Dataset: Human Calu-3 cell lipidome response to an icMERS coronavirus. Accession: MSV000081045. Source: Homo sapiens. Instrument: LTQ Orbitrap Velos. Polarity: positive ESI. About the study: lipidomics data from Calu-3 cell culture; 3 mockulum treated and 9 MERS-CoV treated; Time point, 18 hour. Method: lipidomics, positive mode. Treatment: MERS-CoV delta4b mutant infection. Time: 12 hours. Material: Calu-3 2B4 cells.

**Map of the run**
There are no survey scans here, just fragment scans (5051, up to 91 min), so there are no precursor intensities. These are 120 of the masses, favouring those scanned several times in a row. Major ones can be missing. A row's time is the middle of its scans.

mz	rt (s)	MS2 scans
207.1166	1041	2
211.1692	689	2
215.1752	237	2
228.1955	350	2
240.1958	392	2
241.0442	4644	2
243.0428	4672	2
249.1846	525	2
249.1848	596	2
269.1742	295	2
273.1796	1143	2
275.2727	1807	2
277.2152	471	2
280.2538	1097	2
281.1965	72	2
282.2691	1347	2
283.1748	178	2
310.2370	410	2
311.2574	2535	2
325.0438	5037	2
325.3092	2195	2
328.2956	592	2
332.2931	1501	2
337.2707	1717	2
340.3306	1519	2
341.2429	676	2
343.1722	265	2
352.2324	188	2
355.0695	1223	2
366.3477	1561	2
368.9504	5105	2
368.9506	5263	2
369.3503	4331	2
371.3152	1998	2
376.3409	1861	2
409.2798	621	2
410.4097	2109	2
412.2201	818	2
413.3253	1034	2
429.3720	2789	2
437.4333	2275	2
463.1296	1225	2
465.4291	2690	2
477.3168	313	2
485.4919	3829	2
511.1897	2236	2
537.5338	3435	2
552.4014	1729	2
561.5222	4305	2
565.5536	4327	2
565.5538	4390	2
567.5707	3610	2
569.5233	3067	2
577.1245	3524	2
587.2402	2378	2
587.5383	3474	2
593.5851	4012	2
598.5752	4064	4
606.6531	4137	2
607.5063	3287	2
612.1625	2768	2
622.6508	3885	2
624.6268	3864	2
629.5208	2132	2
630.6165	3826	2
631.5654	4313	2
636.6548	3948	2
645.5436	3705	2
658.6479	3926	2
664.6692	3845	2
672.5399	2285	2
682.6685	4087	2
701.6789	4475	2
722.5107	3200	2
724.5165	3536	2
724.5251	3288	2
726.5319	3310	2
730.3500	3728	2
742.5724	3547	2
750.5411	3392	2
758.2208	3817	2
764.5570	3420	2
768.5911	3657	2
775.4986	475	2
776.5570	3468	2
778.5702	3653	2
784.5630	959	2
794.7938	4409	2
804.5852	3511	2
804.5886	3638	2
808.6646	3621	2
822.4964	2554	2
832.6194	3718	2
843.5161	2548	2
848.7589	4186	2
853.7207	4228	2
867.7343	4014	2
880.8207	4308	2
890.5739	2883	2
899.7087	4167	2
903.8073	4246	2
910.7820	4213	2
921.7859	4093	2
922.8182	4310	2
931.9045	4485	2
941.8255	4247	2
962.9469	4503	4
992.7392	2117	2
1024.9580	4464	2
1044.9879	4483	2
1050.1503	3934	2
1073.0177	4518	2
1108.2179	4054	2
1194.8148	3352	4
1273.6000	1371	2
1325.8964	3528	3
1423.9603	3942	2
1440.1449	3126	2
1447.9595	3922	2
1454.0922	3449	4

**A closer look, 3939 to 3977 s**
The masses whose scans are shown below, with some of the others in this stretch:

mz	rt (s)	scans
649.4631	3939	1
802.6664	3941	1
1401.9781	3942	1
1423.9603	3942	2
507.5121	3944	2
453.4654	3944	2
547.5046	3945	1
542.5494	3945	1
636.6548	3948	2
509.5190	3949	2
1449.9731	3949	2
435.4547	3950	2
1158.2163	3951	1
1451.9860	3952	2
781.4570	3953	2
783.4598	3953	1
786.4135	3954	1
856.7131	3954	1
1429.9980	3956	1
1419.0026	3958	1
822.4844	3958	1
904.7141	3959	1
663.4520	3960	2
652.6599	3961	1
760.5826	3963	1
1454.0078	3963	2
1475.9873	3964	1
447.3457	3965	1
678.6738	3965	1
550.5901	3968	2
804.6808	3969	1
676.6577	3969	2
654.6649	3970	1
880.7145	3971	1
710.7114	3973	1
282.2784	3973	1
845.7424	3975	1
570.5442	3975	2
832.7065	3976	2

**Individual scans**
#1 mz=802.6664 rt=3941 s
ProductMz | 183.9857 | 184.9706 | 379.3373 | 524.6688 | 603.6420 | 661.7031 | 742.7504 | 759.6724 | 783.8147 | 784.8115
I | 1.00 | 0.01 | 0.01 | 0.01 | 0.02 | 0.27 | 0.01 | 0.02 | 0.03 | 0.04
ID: Tentative composition C46H93NO7P+. This scan alone may not settle the call. Some main peaks are unassigned, so the spectrum may be mixed.

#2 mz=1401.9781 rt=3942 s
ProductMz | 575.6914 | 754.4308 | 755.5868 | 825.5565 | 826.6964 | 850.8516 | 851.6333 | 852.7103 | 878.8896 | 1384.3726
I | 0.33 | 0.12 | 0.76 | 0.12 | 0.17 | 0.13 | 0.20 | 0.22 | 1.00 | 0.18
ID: Tentative composition C77H143O17P2+. Another ion of the same compound would help confirm this. Some main peaks are unassigned, so the spectrum may be mixed.

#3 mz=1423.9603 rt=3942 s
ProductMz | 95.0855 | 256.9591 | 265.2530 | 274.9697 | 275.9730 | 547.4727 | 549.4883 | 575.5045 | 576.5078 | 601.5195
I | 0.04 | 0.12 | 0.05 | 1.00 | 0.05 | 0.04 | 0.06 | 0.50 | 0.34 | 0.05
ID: A weak lead: CL 68:4, C77H142O17P2, [M+Na]+. Confidence 0.52.
Assigned peaks:
  m/z 274.9697 C3H10NaO9P2+
  m/z 265.2530 C18H33O+
  m/z 256.9591 C3H8NaO8P2+
  m/z 95.0855 C7H11+

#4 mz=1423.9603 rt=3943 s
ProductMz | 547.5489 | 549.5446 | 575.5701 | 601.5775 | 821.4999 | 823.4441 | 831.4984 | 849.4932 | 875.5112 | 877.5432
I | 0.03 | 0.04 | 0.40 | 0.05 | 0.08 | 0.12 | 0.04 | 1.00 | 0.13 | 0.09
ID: Tentative composition C77H142NaO17P2+. This scan alone may not settle the call. Some main peaks are unassigned, so the spectrum may be mixed.

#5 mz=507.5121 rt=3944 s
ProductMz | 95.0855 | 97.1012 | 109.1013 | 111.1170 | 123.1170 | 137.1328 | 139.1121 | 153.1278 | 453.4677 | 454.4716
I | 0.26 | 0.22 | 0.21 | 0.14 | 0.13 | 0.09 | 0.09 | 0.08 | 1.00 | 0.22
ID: Tentative composition C34H67O2+. Confidence 0.52.
Assigned peaks:
  m/z 453.4677 C30H61O2+
  m/z 153.1278 C10H17O+
  m/z 139.1121 C9H15O+
  m/z 137.1328 C10H17+
  m/z 123.1170 C9H15+
  m/z 111.1170 C8H15+
  m/z 109.1013 C8H13+
  m/z 97.1012 C7H13+
  m/z 95.0855 C7H11+

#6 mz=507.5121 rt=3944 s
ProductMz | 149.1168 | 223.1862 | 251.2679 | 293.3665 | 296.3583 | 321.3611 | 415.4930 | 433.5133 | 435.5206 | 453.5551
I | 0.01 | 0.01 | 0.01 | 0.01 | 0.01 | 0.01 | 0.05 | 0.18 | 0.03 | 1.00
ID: Tentative composition C34H67O2+. This scan alone may not settle the call.

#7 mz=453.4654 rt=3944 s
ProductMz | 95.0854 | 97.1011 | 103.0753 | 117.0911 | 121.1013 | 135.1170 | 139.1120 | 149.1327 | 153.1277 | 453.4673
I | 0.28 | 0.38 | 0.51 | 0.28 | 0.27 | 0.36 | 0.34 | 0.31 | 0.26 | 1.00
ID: Tentative composition C30H61O2+. Confidence 0.81. Likely class: Fatty Acyls.
Assigned peaks:
  m/z 453.4673 C30H61O2+ (precursor)
  m/z 153.1277 C10H17O+
  m/z 149.1327 C11H17+
  m/z 139.1120 C9H15O+
  m/z 135.1170 C10H15+
  m/z 121.1013 C9H13+
  m/z 117.0911 C6H13O2+
  m/z 103.0753 C5H11O2+
  m/z 97.1011 C7H13+
  m/z 95.0854 C7H11+

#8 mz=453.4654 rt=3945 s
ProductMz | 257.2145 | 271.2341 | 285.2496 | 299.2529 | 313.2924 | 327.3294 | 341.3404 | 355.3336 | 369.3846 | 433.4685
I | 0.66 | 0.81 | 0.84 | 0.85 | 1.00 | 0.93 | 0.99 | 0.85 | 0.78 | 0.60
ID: Tentative composition C30H61O2+. Some main peaks are unassigned, so the spectrum may be mixed.

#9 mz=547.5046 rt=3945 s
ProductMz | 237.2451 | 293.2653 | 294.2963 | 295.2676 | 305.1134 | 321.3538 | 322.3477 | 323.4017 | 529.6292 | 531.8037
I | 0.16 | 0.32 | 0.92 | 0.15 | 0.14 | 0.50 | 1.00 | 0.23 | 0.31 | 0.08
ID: Tentative composition C34H68NaO3+. Another ion of the same compound would help confirm this.

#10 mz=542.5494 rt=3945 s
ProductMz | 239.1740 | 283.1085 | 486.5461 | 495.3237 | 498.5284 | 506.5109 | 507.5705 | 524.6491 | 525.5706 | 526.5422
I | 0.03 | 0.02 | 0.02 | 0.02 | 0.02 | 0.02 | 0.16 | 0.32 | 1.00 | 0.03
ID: Tentative composition C34H72NO3+. This scan alone may not settle the call. Some main peaks are unassigned, so the spectrum may be mixed.

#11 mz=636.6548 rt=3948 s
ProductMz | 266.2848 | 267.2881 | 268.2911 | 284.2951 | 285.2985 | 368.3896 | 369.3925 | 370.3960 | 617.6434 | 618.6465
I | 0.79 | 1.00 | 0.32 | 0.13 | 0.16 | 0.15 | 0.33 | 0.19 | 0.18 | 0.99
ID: Tentative composition C42H84NO2+. What was isolated is the M+2 isotope of that ion.

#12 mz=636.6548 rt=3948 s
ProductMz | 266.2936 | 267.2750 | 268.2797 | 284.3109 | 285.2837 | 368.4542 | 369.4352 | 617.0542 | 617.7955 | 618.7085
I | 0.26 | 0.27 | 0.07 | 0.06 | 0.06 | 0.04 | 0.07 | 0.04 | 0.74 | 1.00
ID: Reads as inorganic or metal-containing ion. Confidence 0.80.

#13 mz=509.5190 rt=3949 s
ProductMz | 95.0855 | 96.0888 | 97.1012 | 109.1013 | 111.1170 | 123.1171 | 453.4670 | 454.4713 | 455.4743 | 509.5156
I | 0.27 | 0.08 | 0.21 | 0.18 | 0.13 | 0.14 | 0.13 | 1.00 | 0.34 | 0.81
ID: Small ions: 123.1171 C9H15+, 111.1170 C8H15+, 109.1013 C8H13+, 97.1012 C7H13+, 95.0855 C7H11+.

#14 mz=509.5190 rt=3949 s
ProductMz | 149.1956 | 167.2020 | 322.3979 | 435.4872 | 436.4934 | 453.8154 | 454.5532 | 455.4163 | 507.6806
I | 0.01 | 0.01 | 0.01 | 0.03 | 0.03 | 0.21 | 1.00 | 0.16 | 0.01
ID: Reads as inorganic or metal-containing ion. This scan alone may not settle the call. Confidence 0.78.

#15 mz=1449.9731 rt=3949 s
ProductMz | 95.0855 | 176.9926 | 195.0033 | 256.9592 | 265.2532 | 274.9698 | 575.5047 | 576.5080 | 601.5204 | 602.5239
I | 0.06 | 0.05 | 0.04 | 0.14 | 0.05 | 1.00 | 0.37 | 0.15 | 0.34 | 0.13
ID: Tentative composition C79H144NaO17P2+. Confidence 0.64.
Assigned peaks:
  m/z 274.9698 C3H10NaO9P2+
  m/z 265.2532 C18H33O+
  m/z 256.9592 C3H8NaO8P2+
  m/z 195.0033 C3H9NaO6P+
  m/z 176.9926 C3H7NaO5P+
  m/z 95.0855 C7H11+

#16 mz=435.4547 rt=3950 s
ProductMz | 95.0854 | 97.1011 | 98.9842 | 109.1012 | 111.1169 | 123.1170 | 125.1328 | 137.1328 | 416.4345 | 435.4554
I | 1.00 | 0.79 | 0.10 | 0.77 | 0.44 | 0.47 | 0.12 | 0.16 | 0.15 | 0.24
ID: Likely formula C30H58O ([M+H]+, ion C30H59O+). Confidence 0.86.
Ranked candidates for C30H58O [M+H]+:
  0.07 CCCCCCCCCCCCCCCCCCCCCCCC=CCCCC(C)=O (in silico)
  0.05 cyclotriacontanone, O=C1CCCCCCCCCCCCCCCCCCCCCCCCCCCCC1
  0.04 triacont-7-en-11-one, CCCCCCC=CCCC(=O)CCCCCCCCCCCCCCCCCCC
  0.84 other
Assigned peaks:
  m/z 435.4554 C30H59O+ (precursor)
  m/z 137.1328 C10H17+
  m/z 125.1328 C9H17+
  m/z 123.1170 C9H15+
  m/z 111.1169 C8H15+
  m/z 109.1012 C8H13+
  m/z 97.1011 C7H13+
  m/z 95.0854 C7H11+

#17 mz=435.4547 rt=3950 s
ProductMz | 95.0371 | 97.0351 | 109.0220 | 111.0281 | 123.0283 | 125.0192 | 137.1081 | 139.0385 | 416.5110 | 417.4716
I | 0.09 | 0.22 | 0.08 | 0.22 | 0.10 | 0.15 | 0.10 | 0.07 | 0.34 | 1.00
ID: Composition C30H59O+; not identified further. This scan alone may not settle the call. Some main peaks are unassigned, so the spectrum may be mixed.

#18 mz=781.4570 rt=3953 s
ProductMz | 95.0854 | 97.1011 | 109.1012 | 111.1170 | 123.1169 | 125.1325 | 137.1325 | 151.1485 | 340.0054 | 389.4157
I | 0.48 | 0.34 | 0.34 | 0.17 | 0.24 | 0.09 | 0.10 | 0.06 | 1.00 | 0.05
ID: Small ions: 151.1485 C11H19+, 137.1325 C10H17+, 125.1325 C9H17+, 123.1169 C9H15+, 111.1170 C8H15+, 109.1012 C8H13+, 97.1011 C7H13+, 95.0854 C7H11+.

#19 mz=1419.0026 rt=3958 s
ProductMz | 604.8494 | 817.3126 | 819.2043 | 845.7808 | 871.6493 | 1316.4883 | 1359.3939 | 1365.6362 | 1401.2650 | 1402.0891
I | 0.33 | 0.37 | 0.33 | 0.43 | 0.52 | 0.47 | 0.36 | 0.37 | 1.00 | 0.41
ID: Tentative composition C77H146NO17P2+. Some main peaks are unassigned, so the spectrum may be mixed.

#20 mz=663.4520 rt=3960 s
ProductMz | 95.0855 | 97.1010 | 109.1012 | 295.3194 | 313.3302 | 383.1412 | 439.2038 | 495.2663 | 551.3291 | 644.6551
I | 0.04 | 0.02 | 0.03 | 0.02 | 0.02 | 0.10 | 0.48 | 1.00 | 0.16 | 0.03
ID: Likely Tris(2,4-di-tert-butylphenyl)phosphate, CC(C)(C)c1ccc(OP(=O)(Oc2ccc(C(C)(C)C)cc2C(C)(C)C)Oc2ccc(C(C)(C)C)cc2C(C)(C)C)c(C(C)(C)C)c1 or a close isomer (C42H63O4P, [M+H]+). Confidence 0.82.
Ranked candidates for C42H63O4P [M+H]+:
  0.43 Tris(2,4-di-tert-butylphenyl)phosphate, CC(C)(C)c1ccc(OP(=O)(Oc2ccc(C(C)(C)C)cc2C(C)(C)C)Oc2ccc(C(C)(C)C)cc2C(C)(C)C)c(C(C)(C)C)c1
  0.03 tris(3,5-ditert-butylphenyl) phosphate, CC(C)(C)c1cc(OP(=O)(Oc2cc(C(C)(C)C)cc(C(C)(C)C)c2)Oc2cc(C(C)(C)C)cc(C(C)(C)C)c2)cc(C(C)(C)C)c1
  0.54 other
Assigned peaks:
  m/z 551.3291 C34H48O4P+
  m/z 495.2663 C30H40O4P+
  m/z 439.2038 C26H32O4P+
  m/z 383.1412 C22H24O4P+
  m/z 95.0855 C7H11+

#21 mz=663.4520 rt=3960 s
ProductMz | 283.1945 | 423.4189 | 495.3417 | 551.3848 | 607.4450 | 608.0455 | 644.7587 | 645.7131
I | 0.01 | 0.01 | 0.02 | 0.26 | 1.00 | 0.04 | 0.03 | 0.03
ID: Composition C42H64O4P+; not identified further. This scan alone may not settle the call. Some main peaks are unassigned, so the spectrum may be mixed.

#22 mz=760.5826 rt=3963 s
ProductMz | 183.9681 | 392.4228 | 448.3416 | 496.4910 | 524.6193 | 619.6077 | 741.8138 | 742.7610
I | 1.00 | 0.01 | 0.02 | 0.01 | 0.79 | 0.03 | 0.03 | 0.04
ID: Tentative composition C42H83NO8P+. This scan alone may not settle the call. Some main peaks are unassigned, so the spectrum may be mixed.

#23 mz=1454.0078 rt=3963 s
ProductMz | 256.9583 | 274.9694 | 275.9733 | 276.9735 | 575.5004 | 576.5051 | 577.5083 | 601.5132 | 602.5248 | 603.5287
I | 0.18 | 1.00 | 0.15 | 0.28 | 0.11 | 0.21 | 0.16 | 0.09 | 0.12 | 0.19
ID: Tentative composition C81H147O17P2+. Another ion of the same compound would help confirm this.

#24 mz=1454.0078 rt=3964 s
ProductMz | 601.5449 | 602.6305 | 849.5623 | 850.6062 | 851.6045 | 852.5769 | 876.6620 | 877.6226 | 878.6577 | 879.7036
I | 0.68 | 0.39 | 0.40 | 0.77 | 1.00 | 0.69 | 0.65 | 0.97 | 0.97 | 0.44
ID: Tentative composition C81H147O17P2+. Another ion of the same compound would help confirm this. Some main peaks are unassigned, so the spectrum may be mixed.

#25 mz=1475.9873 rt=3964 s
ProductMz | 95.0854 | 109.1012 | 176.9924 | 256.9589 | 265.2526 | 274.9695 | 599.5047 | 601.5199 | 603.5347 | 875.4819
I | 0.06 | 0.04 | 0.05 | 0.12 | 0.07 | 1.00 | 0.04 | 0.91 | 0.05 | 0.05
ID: Tentative composition C81H146NaO17P2+. Confidence 0.71.
Assigned peaks:
  m/z 274.9695 C3H10NaO9P2+
  m/z 265.2526 C18H33O+
  m/z 256.9589 C3H8NaO8P2+
  m/z 176.9924 C3H7NaO5P+
  m/z 109.1012 C8H13+
  m/z 95.0854 C7H11+

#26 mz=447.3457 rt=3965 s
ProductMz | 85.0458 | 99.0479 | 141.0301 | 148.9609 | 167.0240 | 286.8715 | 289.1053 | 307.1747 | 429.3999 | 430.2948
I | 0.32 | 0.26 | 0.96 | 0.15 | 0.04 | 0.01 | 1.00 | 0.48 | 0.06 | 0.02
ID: Tentative composition C28H47O4+. This scan alone may not settle the call. Some main peaks are unassigned, so the spectrum may be mixed.

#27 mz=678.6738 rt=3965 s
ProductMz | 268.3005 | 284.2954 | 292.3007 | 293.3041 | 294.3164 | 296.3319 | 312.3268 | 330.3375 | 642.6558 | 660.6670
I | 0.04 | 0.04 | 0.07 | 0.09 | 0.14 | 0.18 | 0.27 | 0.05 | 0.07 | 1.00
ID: A weak lead: Cer 44:1;O2, C44H87NO3, [M+H]+. Confidence 0.65.
Assigned peaks:
  m/z 660.6670 C44H86NO2+
  m/z 642.6558 C44H84NO+
  m/z 330.3375 C20H44NO2+
  m/z 312.3268 C20H42NO+
  m/z 296.3319 C20H42N+
  m/z 294.3164 C20H40N+
  m/z 292.3007 C20H38N+
  m/z 284.2954 C18H38NO+

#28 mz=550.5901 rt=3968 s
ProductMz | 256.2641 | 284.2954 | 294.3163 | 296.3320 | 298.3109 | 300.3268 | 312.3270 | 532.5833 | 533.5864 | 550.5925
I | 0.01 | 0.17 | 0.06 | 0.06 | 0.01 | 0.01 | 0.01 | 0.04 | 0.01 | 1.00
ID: Tentative composition C37H76NO+. This scan alone may not settle the call. Confidence 0.86.
Assigned peaks:
  m/z 550.5925 C37H76NO+ (precursor)
  m/z 532.5833 C37H74N+
  m/z 312.3270 C20H42NO+
  m/z 300.3268 C19H42NO+
  m/z 298.3109 C19H40NO+
  m/z 296.3320 C20H42N+
  m/z 294.3163 C20H40N+
  m/z 284.2954 C18H38NO+
  m/z 256.2641 C16H34NO+

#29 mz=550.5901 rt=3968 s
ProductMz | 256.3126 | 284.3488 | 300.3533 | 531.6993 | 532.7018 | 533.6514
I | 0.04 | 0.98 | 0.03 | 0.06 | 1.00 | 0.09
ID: Composition C37H76NO+; not identified further. This scan alone may not settle the call.

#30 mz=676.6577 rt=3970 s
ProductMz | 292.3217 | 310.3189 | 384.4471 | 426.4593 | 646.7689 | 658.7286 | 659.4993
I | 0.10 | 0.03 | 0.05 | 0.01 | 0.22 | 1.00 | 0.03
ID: Reads as inorganic or metal-containing ion. Confidence 0.80.

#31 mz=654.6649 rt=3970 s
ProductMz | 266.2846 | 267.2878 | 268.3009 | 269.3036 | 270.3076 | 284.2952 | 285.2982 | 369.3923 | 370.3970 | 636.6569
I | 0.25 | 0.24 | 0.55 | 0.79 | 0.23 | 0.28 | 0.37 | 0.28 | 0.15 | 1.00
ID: Tentative composition C42H86NO3+. What was isolated is the M+2 isotope of that ion.

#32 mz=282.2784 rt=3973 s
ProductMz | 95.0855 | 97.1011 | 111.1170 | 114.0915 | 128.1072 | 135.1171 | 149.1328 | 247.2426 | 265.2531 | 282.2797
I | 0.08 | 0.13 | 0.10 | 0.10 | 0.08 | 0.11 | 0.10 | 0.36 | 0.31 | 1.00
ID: Lipid FA 18:1 amide (C18H35NO, [M+H]+), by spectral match. (fatty acid amide).
Assigned peaks:
  m/z 282.2797 C18H36NO+ (precursor)
  m/z 265.2531 C18H33O+
  m/z 247.2426 C18H31+
  m/z 149.1328 C11H17+
  m/z 135.1171 C10H15+
  m/z 128.1072 C7H14NO+
  m/z 114.0915 C6H12NO+
  m/z 111.1170 C8H15+
  m/z 97.1011 C7H13+
  m/z 95.0855 C7H11+

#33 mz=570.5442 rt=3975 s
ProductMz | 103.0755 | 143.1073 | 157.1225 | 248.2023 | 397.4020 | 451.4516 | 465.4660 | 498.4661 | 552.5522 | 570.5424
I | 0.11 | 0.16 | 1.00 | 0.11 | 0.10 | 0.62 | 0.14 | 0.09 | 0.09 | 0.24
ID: Composition C35H72NO4+; not identified further. Confidence 0.95.
Assigned peaks:
  m/z 570.5424 C35H72NO4+ (precursor)
  m/z 465.4660 C31H61O2+
  m/z 451.4516 C30H59O2+
  m/z 248.2023 C16H26NO+
  m/z 157.1225 C9H17O2+
  m/z 143.1073 C8H15O2+
  m/z 103.0755 C5H11O2+

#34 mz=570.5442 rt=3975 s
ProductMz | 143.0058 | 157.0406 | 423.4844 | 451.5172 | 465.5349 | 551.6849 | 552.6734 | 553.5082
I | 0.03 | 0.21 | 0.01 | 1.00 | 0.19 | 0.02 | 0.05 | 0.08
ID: Composition C35H72NO4+; not identified further. This scan alone may not settle the call. Some main peaks are unassigned, so the spectrum may be mixed.

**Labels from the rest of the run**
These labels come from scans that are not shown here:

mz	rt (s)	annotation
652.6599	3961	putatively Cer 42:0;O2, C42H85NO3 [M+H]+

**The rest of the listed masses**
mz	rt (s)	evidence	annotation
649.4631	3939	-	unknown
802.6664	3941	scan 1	tentatively C46H93NO7P+ (the spectrum may be mixed)
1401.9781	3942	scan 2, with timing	probably [M+H]+ of the molecule that gives 1423.9603 (tentatively CL 68:4)
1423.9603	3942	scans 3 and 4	tentatively CL 68:4, C77H142O17P2 [M+Na]+
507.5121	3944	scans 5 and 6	tentatively C34H67O2+
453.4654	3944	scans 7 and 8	tentatively C30H61O2+
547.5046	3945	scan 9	tentatively C34H68NaO3+
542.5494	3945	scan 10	tentatively C34H72NO3+ (the spectrum may be mixed)
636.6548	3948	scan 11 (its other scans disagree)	perhaps an isotope peak of C42H84NO2+
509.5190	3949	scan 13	unknown
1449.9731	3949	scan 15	tentatively C79H144NaO17P2+
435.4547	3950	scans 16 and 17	probably C30H58O [M+H]+
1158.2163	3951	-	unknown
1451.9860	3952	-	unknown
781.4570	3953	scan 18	unknown
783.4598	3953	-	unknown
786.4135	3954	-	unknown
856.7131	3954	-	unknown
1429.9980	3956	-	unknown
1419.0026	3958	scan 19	tentatively C77H146NO17P2+ (the spectrum may be mixed)
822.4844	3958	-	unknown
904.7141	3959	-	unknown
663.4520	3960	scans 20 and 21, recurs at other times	likely Tris(2,4-di-tert-butylphenyl)phosphate or an isomer, C42H63O4P [M+H]+, usually a lab contaminant (perhaps background, or a peak's tail)
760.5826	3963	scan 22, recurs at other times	tentatively C42H83NO8P+ (the spectrum may be mixed) (perhaps background, or a peak's tail)
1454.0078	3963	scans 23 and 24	tentatively C81H147O17P2+
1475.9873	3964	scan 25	tentatively C81H146NaO17P2+
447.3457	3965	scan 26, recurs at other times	tentatively C28H47O4+ (the spectrum may be mixed) (perhaps background, or a peak's tail)
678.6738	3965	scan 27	tentatively Cer 44:1;O2, C44H87NO3 [M+H]+
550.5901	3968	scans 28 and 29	tentatively C37H76NO+
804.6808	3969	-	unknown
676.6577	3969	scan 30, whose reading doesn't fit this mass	unknown
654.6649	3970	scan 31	perhaps an isotope peak of C42H86NO3+
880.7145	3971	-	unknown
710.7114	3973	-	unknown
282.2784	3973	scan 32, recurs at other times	putatively FA 18:1 amide, C18H35NO [M+H]+, usually a lab contaminant (perhaps background, or a peak's tail)
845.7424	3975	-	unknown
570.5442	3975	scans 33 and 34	C35H72NO4+
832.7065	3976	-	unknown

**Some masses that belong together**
- At 3942 s, 2 masses probably come from one molecule, tentatively CL 68:4 (C77H142O17P2): 1423.9603 [M+Na]+ and 1401.9781 [M+H]+.